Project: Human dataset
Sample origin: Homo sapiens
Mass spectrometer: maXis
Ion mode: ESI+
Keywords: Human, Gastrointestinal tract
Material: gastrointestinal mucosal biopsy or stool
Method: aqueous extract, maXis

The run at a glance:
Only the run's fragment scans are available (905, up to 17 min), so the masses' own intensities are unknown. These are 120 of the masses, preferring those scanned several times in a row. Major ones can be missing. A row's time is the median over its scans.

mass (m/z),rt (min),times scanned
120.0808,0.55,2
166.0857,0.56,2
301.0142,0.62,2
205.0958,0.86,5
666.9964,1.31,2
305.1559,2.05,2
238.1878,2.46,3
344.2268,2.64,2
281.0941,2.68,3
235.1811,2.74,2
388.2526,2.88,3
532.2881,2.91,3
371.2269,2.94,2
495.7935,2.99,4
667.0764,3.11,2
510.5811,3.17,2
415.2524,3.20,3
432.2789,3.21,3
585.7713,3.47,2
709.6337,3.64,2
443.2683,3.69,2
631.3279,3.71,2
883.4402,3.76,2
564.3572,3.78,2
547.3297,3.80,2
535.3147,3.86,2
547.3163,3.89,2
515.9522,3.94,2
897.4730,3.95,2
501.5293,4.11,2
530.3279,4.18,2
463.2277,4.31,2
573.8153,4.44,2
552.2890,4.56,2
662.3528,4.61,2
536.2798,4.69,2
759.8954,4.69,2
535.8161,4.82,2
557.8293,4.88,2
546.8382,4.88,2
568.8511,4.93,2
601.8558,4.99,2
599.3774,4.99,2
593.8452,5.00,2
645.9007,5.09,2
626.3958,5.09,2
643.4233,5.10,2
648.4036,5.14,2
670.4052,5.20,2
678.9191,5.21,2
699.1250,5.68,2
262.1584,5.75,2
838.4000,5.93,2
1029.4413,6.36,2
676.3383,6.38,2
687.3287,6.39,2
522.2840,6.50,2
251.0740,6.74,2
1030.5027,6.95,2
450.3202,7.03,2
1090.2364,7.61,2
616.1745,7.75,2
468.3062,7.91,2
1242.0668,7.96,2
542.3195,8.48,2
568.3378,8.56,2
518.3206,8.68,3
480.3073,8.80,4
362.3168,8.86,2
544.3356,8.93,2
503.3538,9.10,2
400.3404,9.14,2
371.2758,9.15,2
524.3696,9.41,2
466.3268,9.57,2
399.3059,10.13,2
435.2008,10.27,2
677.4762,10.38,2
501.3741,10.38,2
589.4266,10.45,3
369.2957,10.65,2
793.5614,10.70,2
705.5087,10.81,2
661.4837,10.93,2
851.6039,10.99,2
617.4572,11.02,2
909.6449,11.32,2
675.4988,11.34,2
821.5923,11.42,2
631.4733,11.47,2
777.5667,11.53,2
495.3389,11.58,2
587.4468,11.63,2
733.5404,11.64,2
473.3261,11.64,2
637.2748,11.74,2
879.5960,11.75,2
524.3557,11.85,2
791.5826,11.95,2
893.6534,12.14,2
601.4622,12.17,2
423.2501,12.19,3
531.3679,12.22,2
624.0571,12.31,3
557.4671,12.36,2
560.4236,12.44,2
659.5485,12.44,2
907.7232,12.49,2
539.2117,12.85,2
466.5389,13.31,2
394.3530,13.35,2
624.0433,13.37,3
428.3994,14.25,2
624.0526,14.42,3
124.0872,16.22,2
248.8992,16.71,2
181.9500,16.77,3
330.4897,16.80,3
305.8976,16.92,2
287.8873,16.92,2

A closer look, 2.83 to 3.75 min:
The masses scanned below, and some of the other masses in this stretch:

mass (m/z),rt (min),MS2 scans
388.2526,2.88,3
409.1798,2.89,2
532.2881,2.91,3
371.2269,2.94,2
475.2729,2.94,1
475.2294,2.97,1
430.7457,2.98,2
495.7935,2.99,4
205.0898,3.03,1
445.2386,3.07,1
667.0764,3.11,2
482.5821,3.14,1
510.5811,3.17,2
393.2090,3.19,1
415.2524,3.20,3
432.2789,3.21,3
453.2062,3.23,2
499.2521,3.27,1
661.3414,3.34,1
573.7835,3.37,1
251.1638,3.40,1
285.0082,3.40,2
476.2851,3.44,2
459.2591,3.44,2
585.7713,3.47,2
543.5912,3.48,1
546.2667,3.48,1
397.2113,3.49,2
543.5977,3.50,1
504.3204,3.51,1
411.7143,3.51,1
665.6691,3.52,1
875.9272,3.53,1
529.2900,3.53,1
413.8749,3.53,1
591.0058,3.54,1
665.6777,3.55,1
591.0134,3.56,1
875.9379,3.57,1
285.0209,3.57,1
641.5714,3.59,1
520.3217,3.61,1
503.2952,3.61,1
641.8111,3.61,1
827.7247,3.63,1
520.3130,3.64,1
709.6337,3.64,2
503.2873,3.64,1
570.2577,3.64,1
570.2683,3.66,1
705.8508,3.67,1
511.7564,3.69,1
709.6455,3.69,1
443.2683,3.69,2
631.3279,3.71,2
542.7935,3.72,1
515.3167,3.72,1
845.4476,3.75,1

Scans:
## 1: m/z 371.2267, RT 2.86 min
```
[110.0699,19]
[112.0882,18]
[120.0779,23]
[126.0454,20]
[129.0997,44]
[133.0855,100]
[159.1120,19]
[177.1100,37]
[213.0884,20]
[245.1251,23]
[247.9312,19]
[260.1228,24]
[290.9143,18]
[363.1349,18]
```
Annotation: Ion formula probably C16H35O9+. This scan alone may not settle the call. Some main peaks are unassigned, so the spectrum may be mixed.

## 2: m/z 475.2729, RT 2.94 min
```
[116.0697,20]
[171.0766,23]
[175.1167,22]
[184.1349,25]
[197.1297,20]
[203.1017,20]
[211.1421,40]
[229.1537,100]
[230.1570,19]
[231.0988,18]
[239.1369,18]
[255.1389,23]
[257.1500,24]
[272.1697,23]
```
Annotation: Ion formula probably C21H39N4O8+. The call may need more than this one scan. Estimated probability 0.63.
Assigned peaks:
- 116.0697 C5H10NO2+
- 171.0766 C7H11N2O3+
- 175.1167 C6H15N4O2+
- 203.1017 C8H15N2O4+
- 211.1421 C11H19N2O2+
- 229.1537 C11H21N2O3+
- 239.1369 C12H19N2O3+
- 255.1389 C17H19O2+
- 257.1500 C12H21N2O4+

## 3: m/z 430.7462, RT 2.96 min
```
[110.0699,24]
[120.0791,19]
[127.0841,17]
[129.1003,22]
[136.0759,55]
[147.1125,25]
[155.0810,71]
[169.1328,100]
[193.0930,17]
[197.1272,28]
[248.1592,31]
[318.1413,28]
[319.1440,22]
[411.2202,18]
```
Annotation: Fragments with one fitting formula: 136.0759 C8H10NO+. Often a marker: 136.0759 (tyrosine immonium); isomers are possible.

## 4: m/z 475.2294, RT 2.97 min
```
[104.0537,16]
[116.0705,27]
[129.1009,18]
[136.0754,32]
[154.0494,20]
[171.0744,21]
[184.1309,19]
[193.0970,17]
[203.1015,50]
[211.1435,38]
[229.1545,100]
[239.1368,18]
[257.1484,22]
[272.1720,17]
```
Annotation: Fragments with one fitting formula: 116.0705 C5H10NO2+.

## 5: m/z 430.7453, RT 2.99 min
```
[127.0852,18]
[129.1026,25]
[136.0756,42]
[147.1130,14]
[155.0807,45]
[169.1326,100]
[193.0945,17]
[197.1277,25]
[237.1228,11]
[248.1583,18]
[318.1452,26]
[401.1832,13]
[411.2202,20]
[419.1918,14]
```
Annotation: Not annotated.

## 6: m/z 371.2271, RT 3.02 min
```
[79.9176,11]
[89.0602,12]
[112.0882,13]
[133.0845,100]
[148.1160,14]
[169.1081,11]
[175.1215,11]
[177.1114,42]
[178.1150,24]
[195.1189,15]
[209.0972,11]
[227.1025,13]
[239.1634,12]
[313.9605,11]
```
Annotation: Ion formula probably C16H35O9+. This scan alone may not settle the call. Estimated probability 0.75.
Assigned peaks:
- 89.0602 C4H9O2+
- 133.0845 C6H13O3+
- 177.1114 C8H17O4+
- 239.1634 C14H23O3+

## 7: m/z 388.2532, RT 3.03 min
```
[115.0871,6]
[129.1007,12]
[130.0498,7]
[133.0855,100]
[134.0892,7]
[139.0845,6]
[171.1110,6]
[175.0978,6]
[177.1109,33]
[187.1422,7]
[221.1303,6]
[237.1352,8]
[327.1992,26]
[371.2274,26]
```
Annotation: Likely Octaethylene glycol, OCCOCCOCCOCCOCCOCCOCCOCCO (C16H34O9, [M+NH4]+). Estimated probability 0.83.
Candidates for C16H34O9 [M+NH4]+, with the chance of each:
- Octaethylene glycol, OCCOCCOCCOCCOCCOCCOCCOCCO (83%)
- not listed (17%)
Assigned peaks:
- 133.0855 C6H13O3+
- 177.1109 C8H17O4+
- 327.1992 C14H31O8+ (loss of C2H7NO)
- 371.2274 C16H35O9+ (loss of NH3)

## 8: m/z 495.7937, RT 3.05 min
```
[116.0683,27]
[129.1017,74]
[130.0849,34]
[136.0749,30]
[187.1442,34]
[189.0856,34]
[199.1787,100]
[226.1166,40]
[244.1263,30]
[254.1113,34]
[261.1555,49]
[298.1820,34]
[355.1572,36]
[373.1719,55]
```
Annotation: No annotation.

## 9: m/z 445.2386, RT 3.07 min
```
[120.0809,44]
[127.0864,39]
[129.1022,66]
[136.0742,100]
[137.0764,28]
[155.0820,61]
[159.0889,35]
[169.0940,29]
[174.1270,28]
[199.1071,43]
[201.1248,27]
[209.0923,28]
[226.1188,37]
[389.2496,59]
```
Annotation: Fragments with one fitting formula: 174.1270 C12H16N+.

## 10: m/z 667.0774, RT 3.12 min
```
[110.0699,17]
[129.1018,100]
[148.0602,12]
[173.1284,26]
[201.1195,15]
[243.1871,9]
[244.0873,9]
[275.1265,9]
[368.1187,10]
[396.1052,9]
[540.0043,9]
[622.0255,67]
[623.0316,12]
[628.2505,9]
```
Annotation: Unknown.

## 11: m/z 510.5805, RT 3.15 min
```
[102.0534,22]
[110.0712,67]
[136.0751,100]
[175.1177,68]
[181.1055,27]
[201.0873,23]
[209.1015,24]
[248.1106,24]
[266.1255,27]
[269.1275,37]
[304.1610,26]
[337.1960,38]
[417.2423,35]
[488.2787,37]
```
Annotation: Fragments with one fitting formula: 102.0534 C4H8NO2+.

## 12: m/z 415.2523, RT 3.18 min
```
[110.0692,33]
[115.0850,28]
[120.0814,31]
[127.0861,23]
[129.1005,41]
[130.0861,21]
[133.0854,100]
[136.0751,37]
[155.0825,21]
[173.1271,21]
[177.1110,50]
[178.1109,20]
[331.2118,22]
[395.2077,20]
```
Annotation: Fragments with one fitting formula: 115.0850 C5H11N2O+.

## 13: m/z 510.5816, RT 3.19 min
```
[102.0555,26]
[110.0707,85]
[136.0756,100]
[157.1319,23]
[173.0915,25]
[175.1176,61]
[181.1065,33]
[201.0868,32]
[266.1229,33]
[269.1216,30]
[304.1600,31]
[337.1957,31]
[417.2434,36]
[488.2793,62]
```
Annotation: Fragments with one fitting formula: 102.0555 C4H8NO2+.

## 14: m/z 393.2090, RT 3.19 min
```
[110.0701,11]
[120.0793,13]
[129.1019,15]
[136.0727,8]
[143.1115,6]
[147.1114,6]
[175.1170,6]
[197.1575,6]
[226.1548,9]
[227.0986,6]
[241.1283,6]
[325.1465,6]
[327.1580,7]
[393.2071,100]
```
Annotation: Losses from the precursor: C5H8 to 325.1465. Fragments with one fitting formula: 147.1114 C6H15N2O2+.

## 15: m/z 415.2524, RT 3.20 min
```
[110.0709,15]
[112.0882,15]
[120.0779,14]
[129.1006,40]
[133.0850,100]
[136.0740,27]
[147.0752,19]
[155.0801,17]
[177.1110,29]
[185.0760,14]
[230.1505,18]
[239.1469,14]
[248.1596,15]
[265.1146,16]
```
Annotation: Fragments with one fitting formula: 147.0752 C5H11N2O3+.

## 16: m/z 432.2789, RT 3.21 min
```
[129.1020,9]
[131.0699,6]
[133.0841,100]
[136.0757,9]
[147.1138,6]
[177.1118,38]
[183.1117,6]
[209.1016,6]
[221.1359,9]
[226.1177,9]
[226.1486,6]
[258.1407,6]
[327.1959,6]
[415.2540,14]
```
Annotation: The ion is C18H42NO10+. This scan alone may not settle the call. Estimated probability 0.93.
Assigned peaks:
- 131.0699 C6H11O3+
- 133.0841 C6H13O3+
- 136.0757 C8H10NO+
- 177.1118 C8H17O4+
- 209.1016 C8H17O6+
- 221.1359 C10H21O5+
- 415.2540 C18H39O10+ (loss of NH3)

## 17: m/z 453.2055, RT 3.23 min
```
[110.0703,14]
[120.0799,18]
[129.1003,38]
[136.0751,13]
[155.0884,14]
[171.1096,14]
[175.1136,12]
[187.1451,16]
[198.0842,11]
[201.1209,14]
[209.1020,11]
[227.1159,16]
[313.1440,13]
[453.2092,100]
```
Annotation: No confident match or formula.

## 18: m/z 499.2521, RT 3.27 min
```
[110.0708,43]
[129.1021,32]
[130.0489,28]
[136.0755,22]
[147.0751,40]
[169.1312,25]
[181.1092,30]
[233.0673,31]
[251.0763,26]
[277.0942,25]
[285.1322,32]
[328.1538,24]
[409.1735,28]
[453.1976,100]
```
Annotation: Fragments with one fitting formula: 147.0751 C5H11N2O3+.

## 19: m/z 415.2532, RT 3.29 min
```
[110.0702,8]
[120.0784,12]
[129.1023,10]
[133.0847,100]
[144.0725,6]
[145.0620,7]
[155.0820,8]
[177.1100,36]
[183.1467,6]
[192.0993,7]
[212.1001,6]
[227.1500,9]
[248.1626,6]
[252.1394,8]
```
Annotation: Likely Nonaethylene glycol, OCCOCCOCCOCCOCCOCCOCCOCCOCCO (C18H38O10, [M+H]+). This scan alone may not settle the call. Estimated probability 0.74.
Candidates for C18H38O10 [M+H]+, with the chance of each:
- Nonaethylene glycol, OCCOCCOCCOCCOCCOCCOCCOCCOCCO (74%)
- OCCOCCOCCOCC(COCCO)COCCOCCOCCO (3%)
- COCOCOCCCOCOCCCOCOCCCOCCOCCO (3%)
- not listed (20%)
Assigned peaks:
- 133.0847 C6H13O3+
- 177.1100 C8H17O4+

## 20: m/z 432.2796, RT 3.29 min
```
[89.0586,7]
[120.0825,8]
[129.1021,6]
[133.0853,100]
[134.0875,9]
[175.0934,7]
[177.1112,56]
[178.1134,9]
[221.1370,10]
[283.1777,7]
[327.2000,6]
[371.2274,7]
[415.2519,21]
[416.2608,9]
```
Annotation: Elutes with scan 19, and the two masses fit one molecule, C18H38O10, as [M+H]+ there and [M+NH4]+ here. Likely Nonaethylene glycol, OCCOCCOCCOCCOCCOCCOCCOCCOCCO or a close isomer (C18H38O10, [M+NH4]+). Estimated probability 0.76. Class: Organooxygen compounds.
Candidates for C18H38O10 [M+NH4]+, with the chance of each:
- Nonaethylene glycol, OCCOCCOCCOCCOCCOCCOCCOCCOCCO (35%)
- not listed (65%)
Assigned peaks:
- 89.0586 C4H9O2+
- 133.0853 C6H13O3+
- 177.1112 C8H17O4+
- 221.1370 C10H21O5+
- 327.2000 C14H31O8+
- 371.2274 C16H35O9+ (loss of C2H7NO)
- 415.2519 C18H39O10+ (loss of NH3)

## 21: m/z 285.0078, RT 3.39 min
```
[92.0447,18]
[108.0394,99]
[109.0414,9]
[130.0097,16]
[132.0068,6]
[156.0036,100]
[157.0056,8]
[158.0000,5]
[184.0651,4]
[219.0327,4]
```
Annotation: Ion formula probably C9H9N4O3S2+.

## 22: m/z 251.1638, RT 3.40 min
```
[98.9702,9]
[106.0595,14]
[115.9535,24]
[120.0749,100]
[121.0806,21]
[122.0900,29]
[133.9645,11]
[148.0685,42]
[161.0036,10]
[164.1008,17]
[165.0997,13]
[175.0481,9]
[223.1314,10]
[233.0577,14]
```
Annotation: No confident match or formula.

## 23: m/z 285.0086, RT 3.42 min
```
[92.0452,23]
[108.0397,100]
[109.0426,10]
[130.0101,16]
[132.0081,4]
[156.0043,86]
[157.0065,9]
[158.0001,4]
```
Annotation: Ion formula probably C9H9N4O3S2+.

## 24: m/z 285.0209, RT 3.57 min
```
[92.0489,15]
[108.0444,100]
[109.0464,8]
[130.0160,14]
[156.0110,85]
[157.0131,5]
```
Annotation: Likely Sulfachloropyridazine, Nc1ccc(S(=O)(=O)Nc2ccc(Cl)nn2)cc1 (C10H9ClN4O2S, [M+H]+). Estimated probability 0.78. Class: Benzene and substituted derivatives.
Candidates for C10H9ClN4O2S [M+H]+, with the chance of each:
- Sulfachloropyridazine, Nc1ccc(S(=O)(=O)Nc2ccc(Cl)nn2)cc1 (78%)
- Sulfaclozine, Nc1ccc(S(=O)(=O)Nc2cncc(Cl)n2)cc1 (4%)
- not listed (18%)
Assigned peaks:
- 92.0489 C6H6N+
- 108.0444 C6H6NO+
- 130.0160 C4H5ClN3+
- 156.0110 C6H6NO2S+

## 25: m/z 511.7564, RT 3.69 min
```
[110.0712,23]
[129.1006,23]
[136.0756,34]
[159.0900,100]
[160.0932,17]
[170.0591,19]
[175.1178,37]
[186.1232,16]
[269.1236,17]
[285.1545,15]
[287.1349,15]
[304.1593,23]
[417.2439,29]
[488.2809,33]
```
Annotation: No confident match or formula.

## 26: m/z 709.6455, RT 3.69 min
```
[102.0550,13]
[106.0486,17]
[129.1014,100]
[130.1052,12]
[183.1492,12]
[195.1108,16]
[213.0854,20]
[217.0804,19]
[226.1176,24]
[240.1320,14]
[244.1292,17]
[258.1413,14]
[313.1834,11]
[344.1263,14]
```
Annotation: Fragments with one fitting formula: 106.0486 C3H8NO3+, 102.0550 C4H8NO2+. Candidate ion formulas, none certain: C43H85N2O5+, score 0.23.

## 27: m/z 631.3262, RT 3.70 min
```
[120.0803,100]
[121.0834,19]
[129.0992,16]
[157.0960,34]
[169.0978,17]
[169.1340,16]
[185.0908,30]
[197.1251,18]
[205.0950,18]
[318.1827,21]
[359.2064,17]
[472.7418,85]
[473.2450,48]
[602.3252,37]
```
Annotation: Fragments with one fitting formula: 169.1340 C9H17N2O+.

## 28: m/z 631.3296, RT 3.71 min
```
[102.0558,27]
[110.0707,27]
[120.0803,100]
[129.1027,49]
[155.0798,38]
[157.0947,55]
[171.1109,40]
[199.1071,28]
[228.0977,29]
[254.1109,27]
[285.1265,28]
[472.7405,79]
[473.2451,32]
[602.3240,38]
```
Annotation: Fragments with one fitting formula: 102.0558 C4H8NO2+.

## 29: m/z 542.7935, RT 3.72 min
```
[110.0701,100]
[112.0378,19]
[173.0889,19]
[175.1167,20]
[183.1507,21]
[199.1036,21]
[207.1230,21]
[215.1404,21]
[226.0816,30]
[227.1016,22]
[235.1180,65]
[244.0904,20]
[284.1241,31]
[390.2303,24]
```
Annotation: No confident match or formula.

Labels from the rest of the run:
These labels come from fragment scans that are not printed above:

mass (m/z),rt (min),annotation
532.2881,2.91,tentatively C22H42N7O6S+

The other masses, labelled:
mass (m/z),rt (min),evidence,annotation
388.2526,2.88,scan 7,"likely Octaethylene glycol, C16H34O9 [M+NH4]+, usually a lab contaminant"
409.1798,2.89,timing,"probably [M+K]+ of the molecule that gives 388.2526 (likely Octaethylene glycol), usually a lab contaminant"
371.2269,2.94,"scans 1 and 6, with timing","probably [M+H]+ of the molecule that gives 388.2526 (likely Octaethylene glycol), usually a lab contaminant"
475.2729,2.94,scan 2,tentatively C21H39N4O8+
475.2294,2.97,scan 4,not assigned
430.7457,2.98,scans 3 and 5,not assigned
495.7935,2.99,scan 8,not assigned
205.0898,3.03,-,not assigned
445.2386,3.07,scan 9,not assigned
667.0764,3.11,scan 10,not assigned
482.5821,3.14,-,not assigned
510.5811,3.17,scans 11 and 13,not assigned
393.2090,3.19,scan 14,not assigned
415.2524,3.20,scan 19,"likely Nonaethylene glycol, C18H38O10 [M+H]+, usually a lab contaminant"
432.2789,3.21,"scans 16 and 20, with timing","probably [M+NH4]+ of the molecule that gives 415.2524 (likely Nonaethylene glycol), usually a lab contaminant"
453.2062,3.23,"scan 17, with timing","probably [M+K]+ of the molecule that gives 415.2524 (likely Nonaethylene glycol), usually a lab contaminant"
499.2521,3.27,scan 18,not assigned
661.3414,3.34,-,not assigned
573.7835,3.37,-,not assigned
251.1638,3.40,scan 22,not assigned
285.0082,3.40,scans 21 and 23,tentatively C9H9N4O3S2+
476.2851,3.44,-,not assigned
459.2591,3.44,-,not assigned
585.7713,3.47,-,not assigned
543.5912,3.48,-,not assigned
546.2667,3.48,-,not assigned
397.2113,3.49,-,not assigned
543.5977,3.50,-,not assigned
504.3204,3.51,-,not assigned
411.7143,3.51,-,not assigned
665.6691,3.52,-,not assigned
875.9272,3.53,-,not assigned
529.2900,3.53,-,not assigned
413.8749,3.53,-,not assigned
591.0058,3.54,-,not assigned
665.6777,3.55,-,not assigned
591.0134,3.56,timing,"probably [2M+Na]+ of the molecule that gives 285.0209 (likely Sulfachloropyridazine), often an added standard"
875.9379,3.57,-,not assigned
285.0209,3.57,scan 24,"likely Sulfachloropyridazine, C10H9ClN4O2S [M+H]+, often an added standard"
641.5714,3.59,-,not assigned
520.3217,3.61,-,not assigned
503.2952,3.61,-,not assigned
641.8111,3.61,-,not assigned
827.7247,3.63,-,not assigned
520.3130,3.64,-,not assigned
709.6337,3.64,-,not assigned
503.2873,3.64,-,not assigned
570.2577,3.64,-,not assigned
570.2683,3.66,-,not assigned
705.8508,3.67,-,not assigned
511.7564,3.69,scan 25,not assigned
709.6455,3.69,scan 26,not assigned
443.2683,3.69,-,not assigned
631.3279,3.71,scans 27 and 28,not assigned
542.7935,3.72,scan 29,not assigned
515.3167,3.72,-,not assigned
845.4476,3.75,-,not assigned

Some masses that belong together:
- At 2.88 min, 3 masses probably come from one molecule, likely Octaethylene glycol (C16H34O9), usually a lab contaminant: 388.2526 [M+NH4]+, 371.2269 [M+H]+ and 409.1798 [M+K]+.
- At 3.20 min, 3 masses probably come from one molecule, likely Nonaethylene glycol (C18H38O10), usually a lab contaminant: 415.2524 [M+H]+, 432.2789 [M+NH4]+ and 453.2062 [M+K]+.
- At 3.57 min, 2 masses probably come from one molecule, likely Sulfachloropyridazine (C10H9ClN4O2S), often an added standard: 285.0209 [M+H]+ and 591.0134 [2M+Na]+.